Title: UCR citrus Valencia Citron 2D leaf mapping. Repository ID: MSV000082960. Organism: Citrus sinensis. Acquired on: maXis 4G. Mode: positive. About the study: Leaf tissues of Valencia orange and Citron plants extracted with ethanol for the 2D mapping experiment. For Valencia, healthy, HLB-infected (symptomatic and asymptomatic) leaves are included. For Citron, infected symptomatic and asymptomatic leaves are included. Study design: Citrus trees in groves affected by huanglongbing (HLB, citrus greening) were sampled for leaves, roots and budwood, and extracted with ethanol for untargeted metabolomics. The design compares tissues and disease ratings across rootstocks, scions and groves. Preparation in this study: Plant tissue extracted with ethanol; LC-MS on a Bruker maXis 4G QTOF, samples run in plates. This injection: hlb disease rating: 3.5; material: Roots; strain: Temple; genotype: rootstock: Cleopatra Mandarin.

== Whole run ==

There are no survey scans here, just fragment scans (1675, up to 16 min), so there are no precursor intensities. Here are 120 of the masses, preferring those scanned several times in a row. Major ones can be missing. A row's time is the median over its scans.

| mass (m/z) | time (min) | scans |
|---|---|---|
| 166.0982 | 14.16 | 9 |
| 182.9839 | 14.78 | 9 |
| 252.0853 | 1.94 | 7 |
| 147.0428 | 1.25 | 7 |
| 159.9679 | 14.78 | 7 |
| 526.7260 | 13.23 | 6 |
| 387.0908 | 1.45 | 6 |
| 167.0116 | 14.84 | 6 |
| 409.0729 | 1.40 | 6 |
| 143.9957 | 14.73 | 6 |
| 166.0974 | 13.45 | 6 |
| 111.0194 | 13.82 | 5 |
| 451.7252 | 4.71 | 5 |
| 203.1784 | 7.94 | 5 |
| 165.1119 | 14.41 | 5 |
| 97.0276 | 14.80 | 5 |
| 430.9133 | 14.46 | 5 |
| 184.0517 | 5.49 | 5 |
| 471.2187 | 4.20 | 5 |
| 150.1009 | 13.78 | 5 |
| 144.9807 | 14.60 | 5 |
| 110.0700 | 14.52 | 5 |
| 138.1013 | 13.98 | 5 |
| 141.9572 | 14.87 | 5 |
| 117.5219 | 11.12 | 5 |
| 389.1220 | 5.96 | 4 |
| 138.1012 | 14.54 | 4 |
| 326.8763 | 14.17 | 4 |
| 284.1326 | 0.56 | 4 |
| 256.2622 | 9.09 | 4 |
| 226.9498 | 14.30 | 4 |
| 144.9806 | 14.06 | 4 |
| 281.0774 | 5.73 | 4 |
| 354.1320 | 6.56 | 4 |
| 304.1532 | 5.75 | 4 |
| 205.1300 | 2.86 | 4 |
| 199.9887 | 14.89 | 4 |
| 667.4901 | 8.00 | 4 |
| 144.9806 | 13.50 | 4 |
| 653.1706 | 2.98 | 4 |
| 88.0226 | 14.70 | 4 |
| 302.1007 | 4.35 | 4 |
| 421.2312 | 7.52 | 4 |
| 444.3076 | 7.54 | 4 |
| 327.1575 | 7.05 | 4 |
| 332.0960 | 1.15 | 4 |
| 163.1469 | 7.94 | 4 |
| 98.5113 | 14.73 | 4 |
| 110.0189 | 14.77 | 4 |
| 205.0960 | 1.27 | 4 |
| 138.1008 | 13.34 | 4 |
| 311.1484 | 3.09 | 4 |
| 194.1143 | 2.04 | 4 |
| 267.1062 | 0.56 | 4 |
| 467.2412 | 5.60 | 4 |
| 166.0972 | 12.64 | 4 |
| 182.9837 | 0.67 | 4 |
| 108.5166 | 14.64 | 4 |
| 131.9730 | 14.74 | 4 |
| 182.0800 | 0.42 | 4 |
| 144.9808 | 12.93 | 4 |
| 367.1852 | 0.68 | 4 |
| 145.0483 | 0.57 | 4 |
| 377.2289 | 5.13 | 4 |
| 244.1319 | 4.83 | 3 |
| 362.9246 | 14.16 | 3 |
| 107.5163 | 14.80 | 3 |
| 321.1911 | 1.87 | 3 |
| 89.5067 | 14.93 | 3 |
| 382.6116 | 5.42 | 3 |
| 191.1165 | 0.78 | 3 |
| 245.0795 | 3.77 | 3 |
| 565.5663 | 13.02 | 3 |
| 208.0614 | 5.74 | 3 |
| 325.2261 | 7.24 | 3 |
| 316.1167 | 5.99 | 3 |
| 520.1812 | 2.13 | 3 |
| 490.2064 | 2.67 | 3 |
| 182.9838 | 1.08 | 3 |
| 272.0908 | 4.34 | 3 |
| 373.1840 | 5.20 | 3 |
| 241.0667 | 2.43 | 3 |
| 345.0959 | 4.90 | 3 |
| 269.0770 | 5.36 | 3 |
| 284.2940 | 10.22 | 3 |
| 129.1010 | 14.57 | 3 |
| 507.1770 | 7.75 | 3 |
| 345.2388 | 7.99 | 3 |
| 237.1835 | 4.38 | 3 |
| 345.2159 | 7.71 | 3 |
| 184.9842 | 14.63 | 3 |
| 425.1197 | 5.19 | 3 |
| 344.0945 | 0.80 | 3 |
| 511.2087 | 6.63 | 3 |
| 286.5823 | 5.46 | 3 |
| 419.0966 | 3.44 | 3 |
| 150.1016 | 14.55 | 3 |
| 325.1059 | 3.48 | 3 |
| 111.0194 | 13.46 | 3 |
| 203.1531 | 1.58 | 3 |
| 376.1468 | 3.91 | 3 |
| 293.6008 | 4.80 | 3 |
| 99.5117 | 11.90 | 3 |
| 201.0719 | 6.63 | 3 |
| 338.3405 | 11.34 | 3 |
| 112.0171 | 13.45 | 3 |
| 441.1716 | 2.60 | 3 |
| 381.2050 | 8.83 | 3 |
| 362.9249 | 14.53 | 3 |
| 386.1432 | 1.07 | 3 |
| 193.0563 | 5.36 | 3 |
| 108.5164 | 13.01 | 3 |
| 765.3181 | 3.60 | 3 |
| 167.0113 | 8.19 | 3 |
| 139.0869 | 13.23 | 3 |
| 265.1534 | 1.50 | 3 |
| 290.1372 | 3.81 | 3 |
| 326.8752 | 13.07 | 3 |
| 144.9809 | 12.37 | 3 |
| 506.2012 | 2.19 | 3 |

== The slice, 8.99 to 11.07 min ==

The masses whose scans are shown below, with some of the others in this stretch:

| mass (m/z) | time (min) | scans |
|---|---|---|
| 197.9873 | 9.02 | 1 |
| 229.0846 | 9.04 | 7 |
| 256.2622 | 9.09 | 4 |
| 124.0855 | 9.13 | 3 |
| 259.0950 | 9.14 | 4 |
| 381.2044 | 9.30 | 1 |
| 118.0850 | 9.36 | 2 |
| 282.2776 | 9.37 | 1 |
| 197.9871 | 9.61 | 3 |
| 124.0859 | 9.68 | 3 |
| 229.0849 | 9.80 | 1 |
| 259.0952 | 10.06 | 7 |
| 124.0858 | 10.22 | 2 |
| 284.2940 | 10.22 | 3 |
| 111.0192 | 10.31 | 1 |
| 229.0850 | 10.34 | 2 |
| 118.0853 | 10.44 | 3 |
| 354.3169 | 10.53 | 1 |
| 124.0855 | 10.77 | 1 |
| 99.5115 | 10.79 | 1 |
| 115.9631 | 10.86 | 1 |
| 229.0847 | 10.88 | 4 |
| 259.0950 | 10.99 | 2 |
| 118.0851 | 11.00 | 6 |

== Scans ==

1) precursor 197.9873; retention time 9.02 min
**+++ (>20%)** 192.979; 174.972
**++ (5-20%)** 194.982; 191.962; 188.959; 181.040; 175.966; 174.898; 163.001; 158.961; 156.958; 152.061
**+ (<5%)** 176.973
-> Likely inorganic or metal-containing ion. Confidence 0.80.

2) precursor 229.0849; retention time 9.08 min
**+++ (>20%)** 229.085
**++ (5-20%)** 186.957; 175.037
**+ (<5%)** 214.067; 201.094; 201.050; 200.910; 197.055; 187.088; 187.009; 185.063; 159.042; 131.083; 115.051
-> Ion formula C14H13O3+; adduct and structure open. A better scan would help confirm this.

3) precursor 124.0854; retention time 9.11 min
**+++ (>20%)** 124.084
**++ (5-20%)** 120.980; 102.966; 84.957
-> Likely inorganic or metal-containing ion. A better scan would help confirm this. Confidence 0.74.

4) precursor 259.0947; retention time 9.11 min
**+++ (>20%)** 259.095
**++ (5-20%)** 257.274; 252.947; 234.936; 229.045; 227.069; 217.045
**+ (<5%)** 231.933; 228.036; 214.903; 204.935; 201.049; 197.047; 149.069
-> Ion formula C15H15O4+; adduct and structure open. A better scan would help confirm this.

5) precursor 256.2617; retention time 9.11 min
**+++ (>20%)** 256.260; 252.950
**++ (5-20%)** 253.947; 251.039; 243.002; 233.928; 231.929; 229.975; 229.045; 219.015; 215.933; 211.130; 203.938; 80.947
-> Best ion formula, uncertain: C16H34NO+. A better scan would help confirm this.

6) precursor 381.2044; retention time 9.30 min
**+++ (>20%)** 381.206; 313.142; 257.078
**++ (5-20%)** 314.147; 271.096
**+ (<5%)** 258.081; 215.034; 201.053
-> Likely formula C24H28O4 ([M+H]+, ion C24H29O4+). Confidence 0.84. Class: Coumarins and derivatives.
Chance of each structure for C24H28O4 [M+H]+:
  Ponfolin, C=CC(C)(C)Oc1c2c(c(C(C)(C)C=C)c3oc(=O)ccc13)OC(C)(C)C=C2 (48%)
  Clausarin, C=CC(C)(C)c1cc2c(O)c3c(c(C(C)(C)C=C)c2oc1=O)OC(C)(C)C=C3 (6%)
  other (46%)
Assigned peaks:
  381.206 C24H29O4+ precursor
  313.142 C19H21O4+ loss of C5H8
  271.096 C16H15O4+
  257.078 C15H13O4+
  215.034 C12H7O4+

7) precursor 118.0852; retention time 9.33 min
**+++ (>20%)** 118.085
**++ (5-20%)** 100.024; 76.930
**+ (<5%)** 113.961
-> Ion formula C5H12NO2+; adduct and structure open. A better scan would help confirm this.

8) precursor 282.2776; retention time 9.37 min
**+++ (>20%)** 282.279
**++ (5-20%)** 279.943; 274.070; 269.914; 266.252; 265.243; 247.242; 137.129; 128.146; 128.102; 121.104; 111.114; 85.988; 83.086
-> Ion formula C18H36NO+; adduct and structure open. A better scan would help confirm this.

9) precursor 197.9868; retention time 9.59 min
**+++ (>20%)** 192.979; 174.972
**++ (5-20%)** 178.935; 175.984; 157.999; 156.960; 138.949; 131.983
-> Likely inorganic or metal-containing ion. A better scan would help confirm this. Confidence 0.74.

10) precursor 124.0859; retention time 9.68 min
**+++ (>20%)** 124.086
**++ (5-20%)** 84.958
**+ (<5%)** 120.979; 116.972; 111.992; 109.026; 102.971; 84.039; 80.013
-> Best ion formula, uncertain: C6H10N3+. A better scan would help confirm this.

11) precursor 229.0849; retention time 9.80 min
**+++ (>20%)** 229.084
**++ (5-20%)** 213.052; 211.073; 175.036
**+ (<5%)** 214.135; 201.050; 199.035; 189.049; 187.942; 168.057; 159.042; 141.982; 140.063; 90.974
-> Best ion formula, uncertain: C14H13O3+.

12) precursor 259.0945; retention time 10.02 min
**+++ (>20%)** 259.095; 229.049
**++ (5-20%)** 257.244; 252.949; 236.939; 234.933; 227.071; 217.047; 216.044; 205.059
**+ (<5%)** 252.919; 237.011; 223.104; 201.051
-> Ion formula C15H15O4+; adduct and structure open. A better scan would help confirm this.

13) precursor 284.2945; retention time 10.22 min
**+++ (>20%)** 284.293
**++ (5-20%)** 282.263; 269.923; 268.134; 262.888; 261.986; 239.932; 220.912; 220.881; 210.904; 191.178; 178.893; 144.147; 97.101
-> Best ion formula, uncertain: C18H38NO+.

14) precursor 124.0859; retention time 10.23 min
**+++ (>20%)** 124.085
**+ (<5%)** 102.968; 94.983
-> Best ion formula, uncertain: C6H10N3+. A better scan would help confirm this.

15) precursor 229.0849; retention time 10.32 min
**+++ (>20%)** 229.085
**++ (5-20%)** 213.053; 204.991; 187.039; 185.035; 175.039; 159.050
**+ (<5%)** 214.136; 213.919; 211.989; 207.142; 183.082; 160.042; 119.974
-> Ion formula C14H13O3+; adduct and structure open. A better scan would help confirm this.

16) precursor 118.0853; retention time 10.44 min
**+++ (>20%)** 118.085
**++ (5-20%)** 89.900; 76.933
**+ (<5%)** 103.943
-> Best ion formula, uncertain: C5H12NO2+. A better scan would help confirm this.

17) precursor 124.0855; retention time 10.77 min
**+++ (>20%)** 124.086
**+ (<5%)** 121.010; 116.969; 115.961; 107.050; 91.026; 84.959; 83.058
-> Likely inorganic or metal-containing ion. A better scan would help confirm this. Confidence 0.61.

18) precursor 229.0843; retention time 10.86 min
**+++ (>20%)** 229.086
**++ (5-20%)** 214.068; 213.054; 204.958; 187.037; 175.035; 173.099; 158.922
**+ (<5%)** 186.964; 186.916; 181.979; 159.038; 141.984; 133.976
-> Ion formula C14H13O3+; adduct and structure open. A better scan would help confirm this.

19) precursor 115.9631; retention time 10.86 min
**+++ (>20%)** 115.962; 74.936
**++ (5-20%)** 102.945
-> Likely inorganic or metal-containing ion. A better scan would help confirm this. Confidence 0.77.

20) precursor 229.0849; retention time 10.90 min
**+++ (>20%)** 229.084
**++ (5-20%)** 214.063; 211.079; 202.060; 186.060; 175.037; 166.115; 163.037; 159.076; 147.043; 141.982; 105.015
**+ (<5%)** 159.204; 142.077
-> Best ion formula, uncertain: C14H13O3+.

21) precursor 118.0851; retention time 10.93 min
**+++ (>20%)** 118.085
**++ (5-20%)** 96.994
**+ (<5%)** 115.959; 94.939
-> Ion formula C5H12NO2+; adduct and structure open. A better scan would help confirm this.

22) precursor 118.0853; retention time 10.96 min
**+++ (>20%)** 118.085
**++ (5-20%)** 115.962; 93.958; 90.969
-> Ion formula C5H12NO2+; adduct and structure open. A better scan would help confirm this.

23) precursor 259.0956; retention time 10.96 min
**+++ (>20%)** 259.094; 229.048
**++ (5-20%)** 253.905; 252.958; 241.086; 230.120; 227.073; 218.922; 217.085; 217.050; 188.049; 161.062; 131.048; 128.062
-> Best ion formula, uncertain: C15H15O4+.

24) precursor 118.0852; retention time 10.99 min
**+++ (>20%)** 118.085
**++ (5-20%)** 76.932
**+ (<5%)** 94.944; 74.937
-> Ion formula C5H12NO2+; adduct and structure open. A better scan would help confirm this.

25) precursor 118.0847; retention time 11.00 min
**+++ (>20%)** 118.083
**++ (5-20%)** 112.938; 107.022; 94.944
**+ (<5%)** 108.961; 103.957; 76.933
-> Likely inorganic or metal-containing ion. A better scan would help confirm this. Confidence 0.69.

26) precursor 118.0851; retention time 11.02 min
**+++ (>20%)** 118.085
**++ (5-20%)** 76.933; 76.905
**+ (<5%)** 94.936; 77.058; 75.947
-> Ion formula C5H12NO2+; adduct and structure open. A better scan would help confirm this.

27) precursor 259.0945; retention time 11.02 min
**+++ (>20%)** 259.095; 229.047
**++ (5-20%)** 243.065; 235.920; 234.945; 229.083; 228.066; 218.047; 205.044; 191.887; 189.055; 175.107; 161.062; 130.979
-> Ion formula C15H15O4+; adduct and structure open. A better scan would help confirm this.

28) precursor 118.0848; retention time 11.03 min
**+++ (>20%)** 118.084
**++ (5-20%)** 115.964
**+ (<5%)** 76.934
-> Likely inorganic or metal-containing ion. A better scan would help confirm this. Confidence 0.74.

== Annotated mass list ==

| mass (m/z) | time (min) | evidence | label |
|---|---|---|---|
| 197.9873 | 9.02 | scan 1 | probably an inorganic or metal-containing ion |
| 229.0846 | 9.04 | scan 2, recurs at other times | probably C14H13O3+ (perhaps background, or a peak's tail) |
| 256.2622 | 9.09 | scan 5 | tentatively C16H34NO+ |
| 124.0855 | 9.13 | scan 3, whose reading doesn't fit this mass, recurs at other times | unassigned (perhaps background, or a peak's tail) |
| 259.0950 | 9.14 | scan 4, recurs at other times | probably C15H15O4+ (perhaps background, or a peak's tail) |
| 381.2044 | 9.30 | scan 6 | probably C24H28O4 [M+H]+ |
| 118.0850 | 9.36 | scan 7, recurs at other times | probably C5H12NO2+ (perhaps background, or a peak's tail) |
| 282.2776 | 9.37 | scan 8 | probably C18H36NO+ |
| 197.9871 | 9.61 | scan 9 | probably an inorganic or metal-containing ion |
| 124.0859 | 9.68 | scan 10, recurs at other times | tentatively C6H10N3+ (perhaps background, or a peak's tail) |
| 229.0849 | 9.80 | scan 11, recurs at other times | tentatively C14H13O3+ (perhaps background, or a peak's tail) |
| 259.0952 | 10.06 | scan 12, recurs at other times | probably C15H15O4+ (perhaps background, or a peak's tail) |
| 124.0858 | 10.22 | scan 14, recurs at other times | tentatively C6H10N3+ (perhaps background, or a peak's tail) |
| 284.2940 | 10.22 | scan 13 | tentatively C18H38NO+ |
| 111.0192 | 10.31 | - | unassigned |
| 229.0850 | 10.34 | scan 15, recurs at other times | probably C14H13O3+ (perhaps background, or a peak's tail) |
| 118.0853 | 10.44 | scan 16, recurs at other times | tentatively C5H12NO2+ (perhaps background, or a peak's tail) |
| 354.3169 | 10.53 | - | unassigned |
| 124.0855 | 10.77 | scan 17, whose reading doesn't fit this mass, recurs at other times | unassigned (perhaps background, or a peak's tail) |
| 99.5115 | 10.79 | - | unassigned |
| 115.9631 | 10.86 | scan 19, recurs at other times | probably an inorganic or metal-containing ion (perhaps background, or a peak's tail) |
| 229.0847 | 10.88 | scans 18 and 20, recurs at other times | probably C14H13O3+ (perhaps background, or a peak's tail) |
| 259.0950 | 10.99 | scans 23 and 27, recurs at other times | tentatively C15H15O4+ (perhaps background, or a peak's tail) |
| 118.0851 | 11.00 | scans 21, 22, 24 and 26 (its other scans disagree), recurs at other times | probably C5H12NO2+ (perhaps background, or a peak's tail) |